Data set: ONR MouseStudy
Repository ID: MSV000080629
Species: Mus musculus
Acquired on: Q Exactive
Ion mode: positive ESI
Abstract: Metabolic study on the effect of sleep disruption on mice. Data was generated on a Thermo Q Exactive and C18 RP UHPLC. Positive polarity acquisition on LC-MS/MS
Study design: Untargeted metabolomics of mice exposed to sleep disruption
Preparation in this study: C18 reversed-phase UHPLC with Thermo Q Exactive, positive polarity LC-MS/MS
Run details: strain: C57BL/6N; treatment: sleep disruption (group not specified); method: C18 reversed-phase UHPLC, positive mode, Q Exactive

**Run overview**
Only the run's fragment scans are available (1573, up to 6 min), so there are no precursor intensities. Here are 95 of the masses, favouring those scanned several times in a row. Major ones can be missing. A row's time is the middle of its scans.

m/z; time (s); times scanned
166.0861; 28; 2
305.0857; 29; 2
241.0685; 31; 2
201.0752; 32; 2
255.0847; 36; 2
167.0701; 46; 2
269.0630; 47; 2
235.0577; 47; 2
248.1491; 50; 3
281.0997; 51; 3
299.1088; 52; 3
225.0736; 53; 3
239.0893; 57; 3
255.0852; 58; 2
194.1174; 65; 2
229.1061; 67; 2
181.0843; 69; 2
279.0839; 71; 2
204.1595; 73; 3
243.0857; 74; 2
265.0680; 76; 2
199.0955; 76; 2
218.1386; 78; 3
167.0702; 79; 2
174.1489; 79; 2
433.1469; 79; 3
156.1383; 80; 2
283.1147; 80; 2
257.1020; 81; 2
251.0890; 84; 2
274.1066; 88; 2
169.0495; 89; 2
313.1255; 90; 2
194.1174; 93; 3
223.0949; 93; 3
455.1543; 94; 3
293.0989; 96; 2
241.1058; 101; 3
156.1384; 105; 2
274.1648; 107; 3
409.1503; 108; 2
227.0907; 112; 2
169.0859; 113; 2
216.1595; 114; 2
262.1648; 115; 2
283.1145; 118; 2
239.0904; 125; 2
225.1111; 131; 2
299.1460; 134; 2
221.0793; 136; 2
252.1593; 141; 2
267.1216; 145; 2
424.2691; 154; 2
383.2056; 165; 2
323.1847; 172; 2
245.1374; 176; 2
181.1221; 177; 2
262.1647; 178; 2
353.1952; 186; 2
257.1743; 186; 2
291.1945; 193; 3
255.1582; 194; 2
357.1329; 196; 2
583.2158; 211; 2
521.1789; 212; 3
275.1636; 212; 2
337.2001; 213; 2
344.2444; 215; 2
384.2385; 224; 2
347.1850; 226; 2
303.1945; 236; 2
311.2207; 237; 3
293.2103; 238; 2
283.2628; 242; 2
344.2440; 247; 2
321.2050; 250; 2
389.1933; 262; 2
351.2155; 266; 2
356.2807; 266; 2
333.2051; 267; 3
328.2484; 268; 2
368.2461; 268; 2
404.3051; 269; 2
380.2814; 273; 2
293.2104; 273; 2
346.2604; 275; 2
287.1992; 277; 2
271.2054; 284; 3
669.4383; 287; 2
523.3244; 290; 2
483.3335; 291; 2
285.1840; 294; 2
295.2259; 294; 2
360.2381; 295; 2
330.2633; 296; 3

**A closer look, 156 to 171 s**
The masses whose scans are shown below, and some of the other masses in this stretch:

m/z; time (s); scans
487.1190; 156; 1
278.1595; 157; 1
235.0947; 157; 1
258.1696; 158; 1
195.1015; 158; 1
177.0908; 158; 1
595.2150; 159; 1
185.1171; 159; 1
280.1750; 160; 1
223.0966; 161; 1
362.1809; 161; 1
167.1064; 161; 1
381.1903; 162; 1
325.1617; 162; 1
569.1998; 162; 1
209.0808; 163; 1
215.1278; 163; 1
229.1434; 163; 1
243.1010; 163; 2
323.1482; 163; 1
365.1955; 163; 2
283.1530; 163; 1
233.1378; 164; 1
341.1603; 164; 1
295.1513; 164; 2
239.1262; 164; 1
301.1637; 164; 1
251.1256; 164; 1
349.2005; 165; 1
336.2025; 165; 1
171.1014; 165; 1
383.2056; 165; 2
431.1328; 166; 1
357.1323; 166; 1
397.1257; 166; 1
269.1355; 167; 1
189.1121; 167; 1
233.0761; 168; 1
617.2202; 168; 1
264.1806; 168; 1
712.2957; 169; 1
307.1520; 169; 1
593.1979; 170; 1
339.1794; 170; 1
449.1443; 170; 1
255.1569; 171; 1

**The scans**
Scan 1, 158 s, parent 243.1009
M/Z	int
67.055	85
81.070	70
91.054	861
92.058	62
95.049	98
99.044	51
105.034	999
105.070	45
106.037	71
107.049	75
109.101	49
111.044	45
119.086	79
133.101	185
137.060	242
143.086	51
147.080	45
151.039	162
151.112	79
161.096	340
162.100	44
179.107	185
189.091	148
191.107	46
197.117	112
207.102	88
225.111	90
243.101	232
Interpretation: Tentative composition C15H15O3+. This ion alone may not settle the call. Confidence 0.67.
Annotated peaks: 243.101 precursor; 189.091 C12H13O2+; 161.096 C11H13O+; 151.039 C8H7O3+; 147.080 C10H11O+; 143.086 C11H11+; 137.060 C8H9O2+; 119.086 C9H11+; 111.044 C6H7O2+; 107.049 C7H7O+; 105.070 C8H9+; 105.034 C7H5O+; 99.044 C5H7O2+; 95.049 C6H7O+; 91.054 C7H7+; 81.070 C6H9+; 67.055 C5H7+

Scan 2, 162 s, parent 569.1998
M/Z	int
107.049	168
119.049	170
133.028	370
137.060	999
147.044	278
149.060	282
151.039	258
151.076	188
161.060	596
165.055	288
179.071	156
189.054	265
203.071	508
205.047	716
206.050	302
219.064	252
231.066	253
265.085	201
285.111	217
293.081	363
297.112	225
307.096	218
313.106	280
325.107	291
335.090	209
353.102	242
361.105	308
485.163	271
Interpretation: Ranked ion formulas (unconfirmed): C23H38O14P+, score 0.17.

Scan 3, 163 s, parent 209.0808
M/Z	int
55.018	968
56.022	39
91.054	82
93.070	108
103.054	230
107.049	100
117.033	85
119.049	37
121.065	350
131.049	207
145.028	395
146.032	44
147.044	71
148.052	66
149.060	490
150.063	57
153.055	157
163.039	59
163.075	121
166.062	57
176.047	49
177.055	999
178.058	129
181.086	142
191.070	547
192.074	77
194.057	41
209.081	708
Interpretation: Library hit: Sinapaldehyde; C11H12O4; [M+H]+; COc1cc(C=CC=O)cc(OC)c1O.
Annotated peaks: 209.081 precursor; 191.070 C11H11O3+; 177.055 C10H9O3+ feruloyl acylium; 153.055 C8H9O3+; 149.060 C9H9O2+; 147.044 C9H7O2+ coumaroyl acylium; 145.028 C9H5O2+; 131.049 C9H7O+; 121.065 C8H9O+; 119.049 C8H7O+; 117.033 C8H5O+; 107.049 C7H7O+; 103.054 C8H7+; 93.070 C7H9+; 91.054 C7H7+ benzyl/tropylium; 55.018 C3H3O+

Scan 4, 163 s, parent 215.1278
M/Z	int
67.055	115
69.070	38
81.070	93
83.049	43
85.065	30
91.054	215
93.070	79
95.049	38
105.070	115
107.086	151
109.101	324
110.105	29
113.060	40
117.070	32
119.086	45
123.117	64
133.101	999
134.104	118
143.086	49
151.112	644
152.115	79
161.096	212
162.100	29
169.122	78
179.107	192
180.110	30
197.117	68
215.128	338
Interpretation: Tentative: 2-Undecenedioic acid (C11H18O4, [M+H]+), C(CCCCCC=CC(=O)O)CC(=O)O, or a close isomer.
Annotated peaks: 215.128 precursor; 151.112 C10H15O+; 123.117 C9H15+; 113.060 C6H9O2+; 109.101 C8H13+; 107.086 C8H11+; 105.070 C8H9+; 95.049 C6H7O+; 93.070 C7H9+; 91.054 C7H7+; 85.065 C5H9O+; 83.049 C5H7O+; 81.070 C6H9+

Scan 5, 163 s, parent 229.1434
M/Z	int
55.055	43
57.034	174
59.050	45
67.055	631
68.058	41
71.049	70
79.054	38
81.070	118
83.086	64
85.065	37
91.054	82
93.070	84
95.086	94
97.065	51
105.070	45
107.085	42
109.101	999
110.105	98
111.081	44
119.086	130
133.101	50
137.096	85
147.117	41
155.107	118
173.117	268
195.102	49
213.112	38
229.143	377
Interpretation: Ion formula C12H21O4+; adduct and structure open. May be an in-source fragment. Confidence 1.00.
Annotated peaks: 229.143 precursor; 195.102 C11H15O3+; 173.117 C9H17O3+; 155.107 C9H15O2+; 147.117 C11H15+; 137.096 C9H13O+; 119.086 C9H11+; 111.081 C7H11O+; 109.101 C8H13+; 107.085 C8H11+; 105.070 C8H9+; 97.065 C6H9O+; 95.086 C7H11+; 93.070 C7H9+; 91.054 C7H7+; 83.086 C6H11+; 81.070 C6H9+; 71.049 C4H7O+; 67.055 C5H7+; 59.050 C3H7O+; 57.034 C3H5O+; 55.055 C4H7+

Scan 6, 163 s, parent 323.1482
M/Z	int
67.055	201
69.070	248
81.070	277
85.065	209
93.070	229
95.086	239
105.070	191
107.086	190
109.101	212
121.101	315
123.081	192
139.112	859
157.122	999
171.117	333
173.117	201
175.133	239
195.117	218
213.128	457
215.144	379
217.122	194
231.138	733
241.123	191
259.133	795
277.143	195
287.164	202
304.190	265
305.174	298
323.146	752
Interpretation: Tentative composition C15H24NaO6+. This ion alone may not settle the call. Confidence 0.89.
Annotated peaks: 323.146 precursor; 277.143 C14H22NaO4+; 231.138 C15H19O2+; 217.122 C14H17O2+; 175.133 C9H19O3+; 173.117 C9H17O3+; 171.117 C13H15+; 157.122 C9H17O2+; 139.112 C9H15O+; 123.081 C8H11O+; 109.101 C8H13+; 107.086 C8H11+; 105.070 C8H9+; 95.086 C7H11+; 93.070 C7H9+; 85.065 C5H9O+; 81.070 C6H9+; 69.070 C5H9+; 67.055 C5H7+

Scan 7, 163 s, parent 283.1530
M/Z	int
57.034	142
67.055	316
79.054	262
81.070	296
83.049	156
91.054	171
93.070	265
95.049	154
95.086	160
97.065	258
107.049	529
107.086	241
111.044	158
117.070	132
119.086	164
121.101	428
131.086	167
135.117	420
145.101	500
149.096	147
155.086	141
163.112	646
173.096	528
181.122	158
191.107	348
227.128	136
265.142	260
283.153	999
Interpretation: Ion formula C15H23O5+; adduct and structure open. Confidence 1.00.
Annotated peaks: 283.153 precursor; 265.142 C15H21O4+; 227.128 C12H19O4+; 191.107 C12H15O2+; 181.122 C11H17O2+; 173.096 C12H13O+; 163.112 C11H15O+; 155.086 C12H11+; 149.096 C10H13O+; 145.101 C11H13+; 135.117 C10H15+; 131.086 C10H11+; 119.086 C9H11+; 117.070 C9H9+; 111.044 C6H7O2+; 107.086 C8H11+; 107.049 C7H7O+; 97.065 C6H9O+; 95.086 C7H11+; 95.049 C6H7O+; 93.070 C7H9+; 91.054 C7H7+; 83.049 C5H7O+; 81.070 C6H9+; 79.054 C6H7+; 67.055 C5H7+; 57.034 C3H5O+

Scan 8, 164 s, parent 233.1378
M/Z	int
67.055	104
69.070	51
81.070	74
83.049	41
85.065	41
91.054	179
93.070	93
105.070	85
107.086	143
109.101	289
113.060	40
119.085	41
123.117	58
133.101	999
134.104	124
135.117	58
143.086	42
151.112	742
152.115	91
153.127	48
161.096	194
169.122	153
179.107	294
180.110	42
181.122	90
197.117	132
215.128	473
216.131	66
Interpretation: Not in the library, but it fragments like Hydroxysebacic acid (O=C(O)CCCCCCC(O)CC(=O)O) offset by +14.0157 = +CH2. Formula C11H20O5, [M+H]+. Probably one more CH2 (methylated form or homolog); the site is not known. The link is tentative.
Annotated peaks: 215.128 C11H19O4+; 197.117 C11H17O3+; 179.107 C11H15O2+; 169.122 C10H17O2+; 161.096 C11H13O+; 151.112 C10H15O+; 123.117 C9H15+; 119.085 C9H11+; 113.060 C6H9O2+; 109.101 C8H13+; 107.086 C8H11+; 105.070 C8H9+; 93.070 C7H9+; 91.054 C7H7+; 85.065 C5H9O+; 83.049 C5H7O+; 81.070 C6H9+; 67.055 C5H7+

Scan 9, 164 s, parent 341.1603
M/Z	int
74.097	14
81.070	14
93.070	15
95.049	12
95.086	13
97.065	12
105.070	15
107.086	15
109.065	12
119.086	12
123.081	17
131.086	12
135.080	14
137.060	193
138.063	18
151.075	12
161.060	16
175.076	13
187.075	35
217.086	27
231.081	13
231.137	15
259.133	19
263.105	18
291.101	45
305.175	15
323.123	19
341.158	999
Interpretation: Tentative composition C17H25O7+. This ion alone may not settle the call. Confidence 0.57.
Annotated peaks: 341.158 precursor; 259.133 C16H19O3+; 231.137 C15H19O2+; 187.075 C12H11O2+; 175.076 C11H11O2+; 161.060 C10H9O2+; 151.075 C9H11O2+; 137.060 C8H9O2+; 135.080 C9H11O+; 131.086 C10H11+; 123.081 C8H11O+; 119.086 C9H11+; 109.065 C7H9O+; 107.086 C8H11+; 105.070 C8H9+; 97.065 C6H9O+; 95.086 C7H11+; 95.049 C6H7O+; 93.070 C7H9+; 81.070 C6H9+

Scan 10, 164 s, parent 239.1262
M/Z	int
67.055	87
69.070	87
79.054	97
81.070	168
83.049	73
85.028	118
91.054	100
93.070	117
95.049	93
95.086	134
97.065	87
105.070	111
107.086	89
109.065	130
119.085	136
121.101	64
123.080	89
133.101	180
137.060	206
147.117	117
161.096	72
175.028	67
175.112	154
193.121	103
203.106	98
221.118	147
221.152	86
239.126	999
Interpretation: Ion formula C13H19O4+; adduct and structure open. Confidence 1.00.
Annotated peaks: 239.126 precursor; 221.118 C13H17O3+; 203.106 C13H15O2+; 193.121 C12H17O2+; 175.112 C12H15O+; 161.096 C11H13O+; 147.117 C11H15+; 137.060 C8H9O2+; 123.080 C8H11O+; 119.085 C9H11+; 109.065 C7H9O+; 107.086 C8H11+; 105.070 C8H9+; 97.065 C6H9O+; 95.086 C7H11+; 95.049 C6H7O+; 93.070 C7H9+; 91.054 C7H7+; 85.028 C4H5O2+; 83.049 C5H7O+; 81.070 C6H9+; 79.054 C6H7+; 69.070 C5H9+; 67.055 C5H7+

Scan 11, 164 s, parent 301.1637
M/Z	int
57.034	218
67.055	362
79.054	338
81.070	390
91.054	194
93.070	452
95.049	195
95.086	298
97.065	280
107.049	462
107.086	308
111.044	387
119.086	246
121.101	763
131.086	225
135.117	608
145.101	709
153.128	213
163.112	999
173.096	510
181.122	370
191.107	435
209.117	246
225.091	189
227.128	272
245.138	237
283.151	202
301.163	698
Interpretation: Ion formula C15H25O6+; adduct and structure open. Confidence 0.99.
Annotated peaks: 301.163 precursor; 245.138 C12H21O5+; 227.128 C12H19O4+; 209.117 C12H17O3+; 191.107 C12H15O2+; 181.122 C11H17O2+; 173.096 C12H13O+; 163.112 C11H15O+; 153.128 C10H17O+; 145.101 C11H13+; 135.117 C10H15+; 131.086 C10H11+; 119.086 C9H11+; 111.044 C6H7O2+; 107.086 C8H11+; 107.049 C7H7O+; 97.065 C6H9O+; 95.086 C7H11+; 95.049 C6H7O+; 93.070 C7H9+; 91.054 C7H7+; 81.070 C6H9+; 79.054 C6H7+; 67.055 C5H7+; 57.034 C3H5O+

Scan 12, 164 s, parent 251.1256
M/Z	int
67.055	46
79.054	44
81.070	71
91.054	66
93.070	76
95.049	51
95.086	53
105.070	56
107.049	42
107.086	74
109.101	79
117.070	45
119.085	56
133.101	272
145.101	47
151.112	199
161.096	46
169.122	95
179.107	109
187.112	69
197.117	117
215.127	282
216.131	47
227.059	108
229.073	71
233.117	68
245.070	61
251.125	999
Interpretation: Ion C12H20NaO4+, likely [M+Na]+ of C12H20O4; structure open. This ion alone may not settle the call. Confidence 0.87.
Annotated peaks: 251.125 precursor; 215.127 C11H19O4+; 197.117 C11H17O3+; 179.107 C11H15O2+; 169.122 C10H17O2+; 161.096 C11H13O+; 151.112 C10H15O+; 145.101 C11H13+; 119.085 C9H11+; 117.070 C9H9+; 109.101 C8H13+; 107.086 C8H11+; 107.049 C7H7O+; 105.070 C8H9+; 95.086 C7H11+; 95.049 C6H7O+; 93.070 C7H9+; 91.054 C7H7+; 81.070 C6H9+; 79.054 C6H7+; 67.055 C5H7+

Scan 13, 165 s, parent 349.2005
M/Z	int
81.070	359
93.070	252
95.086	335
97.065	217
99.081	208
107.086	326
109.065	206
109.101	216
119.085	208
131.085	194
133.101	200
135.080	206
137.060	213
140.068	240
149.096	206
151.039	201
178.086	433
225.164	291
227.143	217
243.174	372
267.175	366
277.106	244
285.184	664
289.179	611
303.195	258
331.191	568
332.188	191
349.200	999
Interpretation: Ion formula C20H29O5+; adduct and structure open. Confidence 0.98.
Annotated peaks: 349.200 precursor; 331.191 C20H27O4+; 303.195 C19H27O3+; 289.179 C18H25O3+; 285.184 C19H25O2+; 277.106 C15H17O5+; 267.175 C19H23O+; 243.174 C17H23O+; 227.143 C16H19O+; 225.164 C17H21+; 151.039 C8H7O3+; 149.096 C10H13O+; 137.060 C8H9O2+; 135.080 C9H11O+; 131.085 C10H11+; 119.085 C9H11+; 109.101 C8H13+; 109.065 C7H9O+; 107.086 C8H11+; 99.081 C6H11O+; 97.065 C6H9O+; 95.086 C7H11+; 93.070 C7H9+; 81.070 C6H9+

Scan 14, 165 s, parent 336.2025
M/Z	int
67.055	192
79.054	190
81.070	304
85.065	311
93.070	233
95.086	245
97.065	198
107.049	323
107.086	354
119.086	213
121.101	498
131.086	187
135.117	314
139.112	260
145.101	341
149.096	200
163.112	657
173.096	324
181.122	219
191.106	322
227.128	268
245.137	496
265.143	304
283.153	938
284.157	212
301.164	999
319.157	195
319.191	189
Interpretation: Ion C15H30NO7+, likely [M+NH4]+ of C15H26O7; structure open. Confidence 0.95.
Annotated peaks: 301.164 C15H25O6+; 283.153 C15H23O5+; 265.143 C15H21O4+; 245.137 C12H21O5+; 227.128 C12H19O4+; 191.106 C12H15O2+; 181.122 C11H17O2+; 173.096 C12H13O+; 163.112 C11H15O+; 149.096 C10H13O+; 145.101 C11H13+; 139.112 C9H15O+; 135.117 C10H15+; 131.086 C10H11+; 119.086 C9H11+; 107.086 C8H11+; 107.049 C7H7O+; 97.065 C6H9O+; 95.086 C7H11+; 93.070 C7H9+; 85.065 C5H9O+; 81.070 C6H9+; 79.054 C6H7+; 67.055 C5H7+

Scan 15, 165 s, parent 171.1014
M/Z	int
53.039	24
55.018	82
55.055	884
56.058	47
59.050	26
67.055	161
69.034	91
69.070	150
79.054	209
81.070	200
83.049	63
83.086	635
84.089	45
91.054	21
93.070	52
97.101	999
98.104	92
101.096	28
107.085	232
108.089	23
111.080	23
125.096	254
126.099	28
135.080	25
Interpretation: Ion formula C9H15O3+; adduct and structure open. Confidence 1.00.
Annotated peaks: 125.096 C8H13O+; 107.085 C8H11+; 97.101 C7H13+; 93.070 C7H9+; 83.086 C6H11+; 83.049 C5H7O+; 81.070 C6H9+; 79.054 C6H7+; 69.070 C5H9+; 69.034 C4H5O+; 67.055 C5H7+; 55.055 C4H7+; 55.018 C3H3O+

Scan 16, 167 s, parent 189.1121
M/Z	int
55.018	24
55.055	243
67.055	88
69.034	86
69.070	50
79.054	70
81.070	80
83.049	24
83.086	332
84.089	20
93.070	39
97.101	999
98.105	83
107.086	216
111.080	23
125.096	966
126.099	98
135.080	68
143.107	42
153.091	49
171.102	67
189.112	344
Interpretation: Putatively Azelaic acid (C9H16O4, [M+H]+): O=C(O)CCCCCCCC(=O)O.
Annotated peaks: 189.112 precursor; 171.102 C9H15O3+; 153.091 C9H13O2+; 143.107 C8H15O2+; 135.080 C9H11O+; 125.096 C8H13O+; 111.080 C7H11O+; 107.086 C8H11+; 97.101 C7H13+; 93.070 C7H9+; 83.086 C6H11+; 83.049 C5H7O+; 81.070 C6H9+; 79.054 C6H7+; 69.070 C5H9+; 69.034 C4H5O+; 67.055 C5H7+; 55.055 C4H7+; 55.018 C3H3O+

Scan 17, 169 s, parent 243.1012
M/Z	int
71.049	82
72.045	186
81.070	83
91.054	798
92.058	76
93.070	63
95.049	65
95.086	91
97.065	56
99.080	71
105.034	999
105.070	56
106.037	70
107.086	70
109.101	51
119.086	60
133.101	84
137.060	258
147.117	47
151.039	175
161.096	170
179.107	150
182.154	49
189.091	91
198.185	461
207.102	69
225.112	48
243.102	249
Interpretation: Ion C15H15O3+, likely [M+H]+ of C15H14O3; structure open. Confidence 0.92.
Annotated peaks: 243.102 precursor; 189.091 C12H13O2+; 161.096 C11H13O+; 151.039 C8H7O3+; 137.060 C8H9O2+; 119.086 C9H11+; 107.086 C8H11+; 105.070 C8H9+; 105.034 C7H5O+; 97.065 C6H9O+; 95.086 C7H11+; 95.049 C6H7O+; 93.070 C7H9+; 91.054 C7H7+; 81.070 C6H9+; 71.049 C4H7O+

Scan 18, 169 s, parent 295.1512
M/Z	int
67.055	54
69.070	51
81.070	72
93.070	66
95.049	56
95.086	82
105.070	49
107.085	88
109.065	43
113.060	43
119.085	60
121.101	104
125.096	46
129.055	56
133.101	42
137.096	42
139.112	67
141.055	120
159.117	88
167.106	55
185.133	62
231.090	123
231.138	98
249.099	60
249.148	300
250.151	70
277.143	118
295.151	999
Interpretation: Tentative composition C14H24NaO5+. This ion alone may not settle the call. Confidence 0.74.
Annotated peaks: 295.151 precursor; 277.143 C14H22NaO4+; 249.148 C13H22NaO3+; 167.106 C10H15O2+; 159.117 C12H15+; 141.055 C7H9O3+; 139.112 C9H15O+; 137.096 C9H13O+; 129.055 C6H9O3+; 125.096 C8H13O+; 119.085 C9H11+; 113.060 C6H9O2+; 109.065 C7H9O+; 107.085 C8H11+; 105.070 C8H9+; 95.086 C7H11+; 95.049 C6H7O+; 93.070 C7H9+; 81.070 C6H9+; 69.070 C5H9+; 67.055 C5H7+

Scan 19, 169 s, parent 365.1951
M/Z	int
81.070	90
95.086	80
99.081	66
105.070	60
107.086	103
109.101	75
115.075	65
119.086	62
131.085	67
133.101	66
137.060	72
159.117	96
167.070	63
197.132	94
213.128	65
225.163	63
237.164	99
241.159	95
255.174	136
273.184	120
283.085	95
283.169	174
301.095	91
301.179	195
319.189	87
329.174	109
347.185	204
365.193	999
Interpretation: Ion C20H29O6+, likely [M+H]+ of C20H28O6; structure open. Confidence 0.84.
Annotated peaks: 365.193 precursor; 347.185 C20H27O5+; 329.174 C20H25O4+; 319.189 C19H27O4+; 301.179 C19H25O3+; 283.169 C19H23O2+; 273.184 C18H25O2+; 255.174 C18H23O+; 241.159 C17H21O+; 237.164 C18H21+; 225.163 C17H21+; 213.128 C15H17O+; 197.132 C15H17+; 167.070 C9H11O3+; 159.117 C12H15+; 137.060 C8H9O2+; 131.085 C10H11+; 119.086 C9H11+; 115.075 C6H11O2+; 109.101 C8H13+; 107.086 C8H11+; 105.070 C8H9+; 99.081 C6H11O+; 95.086 C7H11+; 81.070 C6H9+

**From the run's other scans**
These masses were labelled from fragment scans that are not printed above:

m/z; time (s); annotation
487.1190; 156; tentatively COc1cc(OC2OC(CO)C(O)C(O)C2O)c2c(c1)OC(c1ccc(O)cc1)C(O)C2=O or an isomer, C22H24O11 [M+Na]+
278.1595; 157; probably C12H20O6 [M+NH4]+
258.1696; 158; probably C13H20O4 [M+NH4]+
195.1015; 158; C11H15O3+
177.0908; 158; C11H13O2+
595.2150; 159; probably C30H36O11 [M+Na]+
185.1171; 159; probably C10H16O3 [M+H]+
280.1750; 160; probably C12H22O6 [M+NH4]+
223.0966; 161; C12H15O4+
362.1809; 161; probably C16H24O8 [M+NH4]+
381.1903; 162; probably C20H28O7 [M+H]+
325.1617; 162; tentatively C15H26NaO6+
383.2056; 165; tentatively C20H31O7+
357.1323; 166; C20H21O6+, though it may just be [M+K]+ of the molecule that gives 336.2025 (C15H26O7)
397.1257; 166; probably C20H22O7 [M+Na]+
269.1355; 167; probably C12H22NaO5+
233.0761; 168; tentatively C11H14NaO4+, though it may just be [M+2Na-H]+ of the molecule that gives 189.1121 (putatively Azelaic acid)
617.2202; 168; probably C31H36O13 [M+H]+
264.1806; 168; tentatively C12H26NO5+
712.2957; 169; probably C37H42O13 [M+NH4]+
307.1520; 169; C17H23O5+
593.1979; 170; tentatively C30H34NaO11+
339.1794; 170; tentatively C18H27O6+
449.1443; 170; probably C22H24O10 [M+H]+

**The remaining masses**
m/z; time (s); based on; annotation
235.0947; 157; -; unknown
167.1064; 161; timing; probably [M+H-H2O]+ of the molecule that gives 185.1171 (C10H16O3)
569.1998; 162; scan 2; unknown
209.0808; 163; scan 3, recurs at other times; putatively Sinapaldehyde, C11H12O4 [M+H]+ (perhaps background, or a peak's tail)
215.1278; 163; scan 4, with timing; tentatively 2-Undecenedioic acid or an isomer, C11H18O4 [M+H]+, though it may just be [M+H-H2O]+ of the molecule that gives 233.1378 (C11H20O5)
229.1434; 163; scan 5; C12H21O4+
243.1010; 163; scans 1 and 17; probably C15H14O3 [M+H]+
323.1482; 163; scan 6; tentatively C15H24NaO6+
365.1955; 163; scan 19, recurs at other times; probably C20H28O6 [M+H]+ (perhaps background, or a peak's tail)
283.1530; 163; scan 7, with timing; probably [M+H-2H2O]+ of the molecule that gives 336.2025 (C15H26O7)
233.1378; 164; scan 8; probably C11H20O5 [M+H]+
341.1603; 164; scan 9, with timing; tentatively C17H25O7+, though it may just be [M+Na]+ of the molecule that gives 336.2025 (C15H26O7)
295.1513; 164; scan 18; tentatively C14H24NaO5+
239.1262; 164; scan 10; C13H19O4+
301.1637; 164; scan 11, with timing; probably [M+H-H2O]+ of the molecule that gives 336.2025 (C15H26O7)
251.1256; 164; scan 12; probably C12H20O4 [M+Na]+
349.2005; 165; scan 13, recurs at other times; C20H29O5+ (perhaps background, or a peak's tail)
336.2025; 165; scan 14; probably C15H26O7 [M+NH4]+
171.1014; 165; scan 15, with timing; probably [M+H-H2O]+ of the molecule that gives 189.1121 (putatively Azelaic acid)
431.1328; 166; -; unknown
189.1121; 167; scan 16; putatively Azelaic acid, C9H16O4 [M+H]+
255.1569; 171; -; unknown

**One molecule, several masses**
- At 159 s, 2 masses probably come from one molecule, C10H16O3: 185.1171 [M+H]+ and 167.1064 [M+H-H2O]+.
- At 165 s, 3 masses probably come from one molecule, C15H26O7: 336.2025 [M+NH4]+, 301.1637 [M+H-H2O]+ and 283.1530 [M+H-2H2O]+.
- At 167 s, 2 masses probably come from one molecule, putatively Azelaic acid (C9H16O4): 189.1121 [M+H]+ and 171.1014 [M+H-H2O]+.